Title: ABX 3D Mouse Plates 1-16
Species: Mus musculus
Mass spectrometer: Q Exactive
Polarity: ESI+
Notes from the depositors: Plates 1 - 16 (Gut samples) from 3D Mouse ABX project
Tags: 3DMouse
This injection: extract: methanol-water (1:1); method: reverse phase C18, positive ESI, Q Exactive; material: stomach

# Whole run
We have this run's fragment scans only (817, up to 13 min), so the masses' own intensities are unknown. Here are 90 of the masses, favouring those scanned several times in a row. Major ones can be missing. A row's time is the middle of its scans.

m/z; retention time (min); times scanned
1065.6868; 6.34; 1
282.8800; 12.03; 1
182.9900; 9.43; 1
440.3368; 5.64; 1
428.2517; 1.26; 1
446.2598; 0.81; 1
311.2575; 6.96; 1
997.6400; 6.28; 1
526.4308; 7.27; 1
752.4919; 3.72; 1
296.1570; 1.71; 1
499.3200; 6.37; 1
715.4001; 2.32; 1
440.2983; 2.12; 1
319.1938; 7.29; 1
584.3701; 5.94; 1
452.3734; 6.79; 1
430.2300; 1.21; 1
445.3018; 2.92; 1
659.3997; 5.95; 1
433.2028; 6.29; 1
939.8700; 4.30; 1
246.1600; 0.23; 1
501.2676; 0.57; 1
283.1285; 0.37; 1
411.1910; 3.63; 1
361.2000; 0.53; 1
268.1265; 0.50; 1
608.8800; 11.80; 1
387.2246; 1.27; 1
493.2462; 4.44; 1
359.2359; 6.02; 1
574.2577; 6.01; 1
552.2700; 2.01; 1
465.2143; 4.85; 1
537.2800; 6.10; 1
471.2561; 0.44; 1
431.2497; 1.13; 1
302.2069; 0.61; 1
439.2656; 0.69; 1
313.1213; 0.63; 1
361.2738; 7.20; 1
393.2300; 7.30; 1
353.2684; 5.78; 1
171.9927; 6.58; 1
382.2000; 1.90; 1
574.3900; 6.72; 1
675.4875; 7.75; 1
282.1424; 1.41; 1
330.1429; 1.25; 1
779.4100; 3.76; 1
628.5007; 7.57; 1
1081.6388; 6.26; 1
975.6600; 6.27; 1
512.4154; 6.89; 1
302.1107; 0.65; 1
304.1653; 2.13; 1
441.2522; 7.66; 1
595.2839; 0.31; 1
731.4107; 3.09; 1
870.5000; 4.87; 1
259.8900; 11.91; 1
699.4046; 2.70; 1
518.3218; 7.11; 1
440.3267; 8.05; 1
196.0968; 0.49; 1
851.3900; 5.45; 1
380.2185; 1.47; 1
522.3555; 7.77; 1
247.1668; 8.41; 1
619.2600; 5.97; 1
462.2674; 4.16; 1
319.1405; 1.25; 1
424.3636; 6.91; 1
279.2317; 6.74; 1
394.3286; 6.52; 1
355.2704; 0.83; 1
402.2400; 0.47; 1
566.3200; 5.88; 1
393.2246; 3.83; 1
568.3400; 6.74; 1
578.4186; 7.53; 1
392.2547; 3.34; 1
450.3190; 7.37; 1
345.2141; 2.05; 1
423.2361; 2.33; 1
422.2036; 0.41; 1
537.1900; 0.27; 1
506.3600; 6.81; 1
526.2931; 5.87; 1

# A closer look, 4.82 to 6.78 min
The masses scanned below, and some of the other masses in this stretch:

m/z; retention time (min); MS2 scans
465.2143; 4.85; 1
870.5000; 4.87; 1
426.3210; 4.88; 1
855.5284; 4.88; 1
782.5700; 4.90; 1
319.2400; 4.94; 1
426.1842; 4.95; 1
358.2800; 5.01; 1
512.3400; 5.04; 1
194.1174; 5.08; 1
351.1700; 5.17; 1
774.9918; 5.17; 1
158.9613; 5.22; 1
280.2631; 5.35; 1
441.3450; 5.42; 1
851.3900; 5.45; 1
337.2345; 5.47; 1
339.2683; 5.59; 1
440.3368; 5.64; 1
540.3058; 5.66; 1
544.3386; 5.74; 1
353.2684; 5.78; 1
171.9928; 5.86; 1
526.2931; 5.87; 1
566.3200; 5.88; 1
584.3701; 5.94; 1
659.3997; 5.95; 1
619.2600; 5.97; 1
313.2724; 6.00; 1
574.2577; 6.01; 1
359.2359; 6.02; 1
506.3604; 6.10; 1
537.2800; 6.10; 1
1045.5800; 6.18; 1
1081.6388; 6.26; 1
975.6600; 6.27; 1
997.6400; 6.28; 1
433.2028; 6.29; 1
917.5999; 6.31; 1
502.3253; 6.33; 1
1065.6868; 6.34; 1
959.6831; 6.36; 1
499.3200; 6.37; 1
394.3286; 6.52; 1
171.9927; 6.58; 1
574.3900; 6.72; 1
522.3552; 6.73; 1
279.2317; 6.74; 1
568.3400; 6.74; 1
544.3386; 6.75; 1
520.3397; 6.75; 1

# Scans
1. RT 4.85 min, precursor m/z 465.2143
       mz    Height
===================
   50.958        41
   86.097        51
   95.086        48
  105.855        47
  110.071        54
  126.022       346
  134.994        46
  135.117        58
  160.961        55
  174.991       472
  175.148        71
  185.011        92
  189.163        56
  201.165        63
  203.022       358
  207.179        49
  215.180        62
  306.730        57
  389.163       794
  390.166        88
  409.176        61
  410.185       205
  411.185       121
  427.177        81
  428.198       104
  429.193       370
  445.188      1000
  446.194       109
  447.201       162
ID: Neutral losses: 2 H2O to 429.193. Fragments with one fitting formula: 135.117 C10H15+, 110.071 C5H8N3+, 86.097 C5H12N+.

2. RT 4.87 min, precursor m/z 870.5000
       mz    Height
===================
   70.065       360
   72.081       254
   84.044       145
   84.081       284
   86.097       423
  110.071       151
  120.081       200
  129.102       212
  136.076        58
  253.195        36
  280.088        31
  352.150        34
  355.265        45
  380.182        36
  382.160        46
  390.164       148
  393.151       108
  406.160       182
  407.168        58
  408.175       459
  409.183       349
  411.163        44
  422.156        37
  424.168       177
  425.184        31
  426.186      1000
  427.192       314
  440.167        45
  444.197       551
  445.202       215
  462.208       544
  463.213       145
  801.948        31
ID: Fragments with one fitting formula: 136.076 C8H10NO+, 129.102 C6H13N2O+, 120.081 C8H10N+, 110.071 C5H8N3+, 86.097 C5H12N+, 84.081 C5H10N+, 84.044 C4H6NO+, 72.081 C4H10N+, 70.065 C4H8N+.

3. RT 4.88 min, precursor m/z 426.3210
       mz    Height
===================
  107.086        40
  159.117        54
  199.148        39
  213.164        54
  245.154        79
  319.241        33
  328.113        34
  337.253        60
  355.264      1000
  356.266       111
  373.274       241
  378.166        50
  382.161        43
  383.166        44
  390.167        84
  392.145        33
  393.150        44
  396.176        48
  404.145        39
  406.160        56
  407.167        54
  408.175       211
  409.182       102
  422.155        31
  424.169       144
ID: Likely cholic acid, CC(CCC(=O)O)C1CCC2C3C(O)CC4CC(O)CCC4(C)C3CC(O)C12C or a close isomer (C24H40O5, [M+NH4]+). Class: Steroids and steroid derivatives.
Annotated peaks: 159.117 C12H15+; 213.164 C16H21+; 337.253 C24H33O+; 355.264 C24H35O2+; 373.274 C24H37O3+ loss of 2 H2O + NH3
Ranked candidates for C24H40O5 [M+NH4]+: cholic acid, CC(CCC(=O)O)C1CCC2C3C(O)CC4CC(O)CCC4(C)C3CC(O)C12C 37%; 6a,12a-Dihydroxylithocholic acid, CC(CCC(=O)O)C1CCC2C3CC(O)C4CC(O)CCC4(C)C3CC(O)C12C 5%; avicholic acid, CC(CCC(=O)O)C1C(O)CC2C3C(O)CC4CC(O)CCC4(C)C3CCC21C 4%; other 54%

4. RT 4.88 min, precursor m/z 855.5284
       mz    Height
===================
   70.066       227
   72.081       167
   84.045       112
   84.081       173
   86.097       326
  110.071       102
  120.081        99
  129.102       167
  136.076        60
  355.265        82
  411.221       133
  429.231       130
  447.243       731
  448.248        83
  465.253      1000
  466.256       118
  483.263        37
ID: Fragments with one fitting formula: 136.076 C8H10NO+, 120.081 C8H10N+, 110.071 C5H8N3+, 86.097 C5H12N+, 84.081 C5H10N+, 84.045 C4H6NO+, 72.081 C4H10N+, 70.066 C4H8N+.

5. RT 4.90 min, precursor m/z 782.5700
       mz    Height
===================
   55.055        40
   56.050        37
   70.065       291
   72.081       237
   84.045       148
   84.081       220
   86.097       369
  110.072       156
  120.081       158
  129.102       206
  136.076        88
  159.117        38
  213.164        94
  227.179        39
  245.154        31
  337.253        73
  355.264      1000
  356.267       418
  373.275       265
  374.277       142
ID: Fragments with one fitting formula: 136.076 C8H10NO+, 129.102 C6H13N2O+, 120.081 C8H10N+, 110.072 C5H8N3+, 86.097 C5H12N+, 84.081 C5H10N+, 84.045 C4H6NO+, 72.081 C4H10N+, 70.065 C4H8N+.

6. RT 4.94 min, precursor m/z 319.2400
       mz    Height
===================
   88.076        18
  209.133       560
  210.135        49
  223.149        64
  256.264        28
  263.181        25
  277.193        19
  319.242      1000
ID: Tentative composition C24H31+.
Annotated peaks: 209.133 C16H17+ loss of C8H14; 223.149 C17H19+ loss of C7H12; 263.181 C20H23+ loss of C4H8; 319.242 precursor

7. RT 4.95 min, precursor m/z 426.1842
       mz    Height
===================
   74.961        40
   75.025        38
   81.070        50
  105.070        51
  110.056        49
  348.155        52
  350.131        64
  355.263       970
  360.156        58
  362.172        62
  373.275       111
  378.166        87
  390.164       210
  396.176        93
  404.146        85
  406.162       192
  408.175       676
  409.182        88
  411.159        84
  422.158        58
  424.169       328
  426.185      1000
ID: Neutral losses: H2O to 408.175, 2 H2O to 390.164. Fragments with one fitting formula: 105.070 C8H9+, 81.070 C6H9+.

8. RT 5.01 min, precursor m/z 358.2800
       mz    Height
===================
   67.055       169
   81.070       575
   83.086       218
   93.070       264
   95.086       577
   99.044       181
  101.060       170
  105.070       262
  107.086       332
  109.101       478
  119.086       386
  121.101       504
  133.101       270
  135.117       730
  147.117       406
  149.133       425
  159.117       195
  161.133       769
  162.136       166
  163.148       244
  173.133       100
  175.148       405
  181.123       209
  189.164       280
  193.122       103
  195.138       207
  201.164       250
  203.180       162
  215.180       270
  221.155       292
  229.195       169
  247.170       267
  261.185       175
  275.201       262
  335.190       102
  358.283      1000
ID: Fragments with one fitting formula: 149.133 C11H17+, 147.117 C11H15+, 135.117 C10H15+, 133.101 C10H13+, 121.101 C9H13+, 119.086 C9H11+, 109.101 C8H13+, 107.086 C8H11+, 105.070 C8H9+, 101.060 C5H9O2+, 99.044 C5H7O2+, 95.086 C7H11+, 93.070 C7H9+, 83.086 C6H11+, 81.070 C6H9+, 67.055 C5H7+.

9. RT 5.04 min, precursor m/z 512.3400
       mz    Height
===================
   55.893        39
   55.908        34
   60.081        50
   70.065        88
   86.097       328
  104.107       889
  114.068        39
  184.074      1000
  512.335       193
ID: Fragments with one fitting formula: 104.107 C5H14NO+, 86.097 C5H12N+, 70.065 C4H8N+. Formula candidates: C28H50NO5S+, score 0.47.

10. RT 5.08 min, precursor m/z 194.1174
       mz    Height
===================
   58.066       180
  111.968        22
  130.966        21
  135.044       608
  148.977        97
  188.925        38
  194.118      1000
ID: Ion formula C11H16NO2+; adduct and structure open. This scan alone may not settle the call.
Annotated peaks: 58.066 C3H8N+ loss of C8H8O2; 135.044 C8H7O2+ loss of C3H9N; 194.118 precursor
Ranked candidates for C11H16NO2 [M]+: (4-carboxyphenyl)methyl-trimethylazanium, C[N+](C)(C)Cc1ccc(C(=O)O)cc1 47%; other 53%

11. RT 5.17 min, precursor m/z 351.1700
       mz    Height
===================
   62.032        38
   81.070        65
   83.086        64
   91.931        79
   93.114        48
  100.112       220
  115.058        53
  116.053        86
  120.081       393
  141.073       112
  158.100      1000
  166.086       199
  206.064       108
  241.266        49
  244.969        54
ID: Fragments with one fitting formula: 120.081 C8H10N+, 100.112 C6H14N+, 83.086 C6H11+, 81.070 C6H9+. Formula candidates: C13H27N4O5S+, score 0.26.

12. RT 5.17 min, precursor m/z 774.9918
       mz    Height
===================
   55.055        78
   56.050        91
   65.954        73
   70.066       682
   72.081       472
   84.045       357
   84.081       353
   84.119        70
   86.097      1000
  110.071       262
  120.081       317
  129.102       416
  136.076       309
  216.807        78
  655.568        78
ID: Fragments with one fitting formula: 136.076 C8H10NO+, 129.102 C6H13N2O+, 120.081 C8H10N+, 110.071 C5H8N3+, 86.097 C5H12N+, 84.081 C5H10N+, 84.045 C4H6NO+, 72.081 C4H10N+, 70.066 C4H8N+, 56.050 C3H6N+, 55.055 C4H7+.

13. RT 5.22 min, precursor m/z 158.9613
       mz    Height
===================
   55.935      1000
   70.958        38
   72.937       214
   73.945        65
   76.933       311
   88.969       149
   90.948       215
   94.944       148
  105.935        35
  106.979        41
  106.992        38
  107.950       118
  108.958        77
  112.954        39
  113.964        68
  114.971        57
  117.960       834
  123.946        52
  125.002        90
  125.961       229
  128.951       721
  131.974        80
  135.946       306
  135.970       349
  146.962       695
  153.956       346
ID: Likely salt cluster ion.

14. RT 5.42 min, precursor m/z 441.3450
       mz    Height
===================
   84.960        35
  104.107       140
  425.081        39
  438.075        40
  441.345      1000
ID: Ion formula C26H46N2NaO2+; adduct and structure open. Another ion of the same compound would help confirm this.
Annotated peaks: 104.107 C5H14NO+; 441.345 precursor

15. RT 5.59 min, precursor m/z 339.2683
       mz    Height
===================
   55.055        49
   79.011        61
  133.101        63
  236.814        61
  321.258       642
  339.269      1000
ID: Ion formula C24H35O+; adduct and structure open.
Annotated peaks: 55.055 C4H7+; 133.101 C10H13+; 321.258 C24H33+ loss of H2O; 339.269 precursor

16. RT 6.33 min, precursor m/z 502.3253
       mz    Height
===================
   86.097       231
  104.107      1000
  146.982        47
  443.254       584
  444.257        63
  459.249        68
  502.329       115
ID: Ion formula C24H50NNaO6P+; adduct and structure open.
Annotated peaks: 86.097 C5H12N+; 104.107 C5H14NO+; 146.982 C2H5NaO4P+; 443.254 C21H41NaO6P+ loss of C3H9N; 502.329 precursor

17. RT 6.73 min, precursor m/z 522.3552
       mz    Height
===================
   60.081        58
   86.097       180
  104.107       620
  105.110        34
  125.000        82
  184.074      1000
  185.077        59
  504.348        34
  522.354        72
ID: lysophosphatidylcholine; LPC 18:1; C26H52NO7P; [M+H]+.
Annotated peaks: 60.081 C3H10N+; 86.097 C5H12N+; 104.107 C5H14NO+; 125.000 C2H6O4P+; 184.074 C5H15NO4P+; 522.354 precursor

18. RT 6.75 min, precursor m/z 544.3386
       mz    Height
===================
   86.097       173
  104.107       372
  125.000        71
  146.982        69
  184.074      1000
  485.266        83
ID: Comes out with scan 17, and together they fit one molecule, C26H52NO7P, as [M+H]+ there and [M+Na]+ here. That would make the ion C26H52NNaO7P+.
Annotated peaks: 86.097 C5H12N+; 104.107 C5H14NO+; 146.982 C2H5NaO4P+; 485.266 C23H43NaO7P+ loss of C3H9N

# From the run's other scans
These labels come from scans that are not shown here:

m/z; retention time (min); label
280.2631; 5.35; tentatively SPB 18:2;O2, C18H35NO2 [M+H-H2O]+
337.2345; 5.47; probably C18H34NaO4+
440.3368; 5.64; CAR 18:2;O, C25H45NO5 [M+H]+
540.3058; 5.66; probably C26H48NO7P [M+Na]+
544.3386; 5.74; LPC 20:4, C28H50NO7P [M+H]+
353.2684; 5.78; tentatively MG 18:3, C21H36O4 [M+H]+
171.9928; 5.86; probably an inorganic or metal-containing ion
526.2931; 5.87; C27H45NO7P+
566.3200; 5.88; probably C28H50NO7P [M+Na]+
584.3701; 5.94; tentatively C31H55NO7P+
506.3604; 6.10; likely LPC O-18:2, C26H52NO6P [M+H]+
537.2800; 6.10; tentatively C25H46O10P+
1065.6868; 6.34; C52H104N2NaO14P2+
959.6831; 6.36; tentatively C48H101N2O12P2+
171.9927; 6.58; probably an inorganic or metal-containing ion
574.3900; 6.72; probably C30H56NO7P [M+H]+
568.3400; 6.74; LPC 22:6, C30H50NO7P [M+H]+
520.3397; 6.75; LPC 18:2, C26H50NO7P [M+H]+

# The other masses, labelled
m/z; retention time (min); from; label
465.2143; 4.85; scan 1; not assigned
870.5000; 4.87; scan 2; not assigned
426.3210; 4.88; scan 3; likely cholic acid or an isomer, C24H40O5 [M+NH4]+
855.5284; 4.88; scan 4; not assigned
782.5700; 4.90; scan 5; not assigned
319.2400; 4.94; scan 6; tentatively C24H31+
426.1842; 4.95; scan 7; not assigned
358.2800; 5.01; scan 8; not assigned
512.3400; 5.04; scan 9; not assigned
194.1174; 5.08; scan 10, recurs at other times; probably C11H16NO2+ (perhaps background, or a peak's tail)
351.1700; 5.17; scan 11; not assigned
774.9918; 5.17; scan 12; not assigned
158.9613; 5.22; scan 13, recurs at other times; probably a salt cluster ion (perhaps background, or a peak's tail)
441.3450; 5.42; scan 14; probably C26H46N2NaO2+
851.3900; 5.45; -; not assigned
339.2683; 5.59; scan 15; C24H35O+
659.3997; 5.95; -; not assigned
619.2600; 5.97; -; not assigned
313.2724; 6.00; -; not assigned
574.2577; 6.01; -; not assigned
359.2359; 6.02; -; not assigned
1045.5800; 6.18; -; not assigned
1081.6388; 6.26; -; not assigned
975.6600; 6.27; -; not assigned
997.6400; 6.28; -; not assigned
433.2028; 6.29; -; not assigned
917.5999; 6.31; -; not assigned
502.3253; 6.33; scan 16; C24H50NNaO6P+
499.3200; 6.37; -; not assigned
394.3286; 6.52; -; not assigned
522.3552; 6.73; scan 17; LPC 18:1, C26H52NO7P [M+H]+
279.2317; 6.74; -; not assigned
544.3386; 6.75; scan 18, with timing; probably [M+Na]+ of the molecule that gives 522.3552 (LPC 18:1)

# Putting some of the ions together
- At 6.73 min, 2 masses probably come from one molecule, LPC 18:1 (C26H52NO7P): 522.3552 [M+H]+ and 544.3386 [M+Na]+.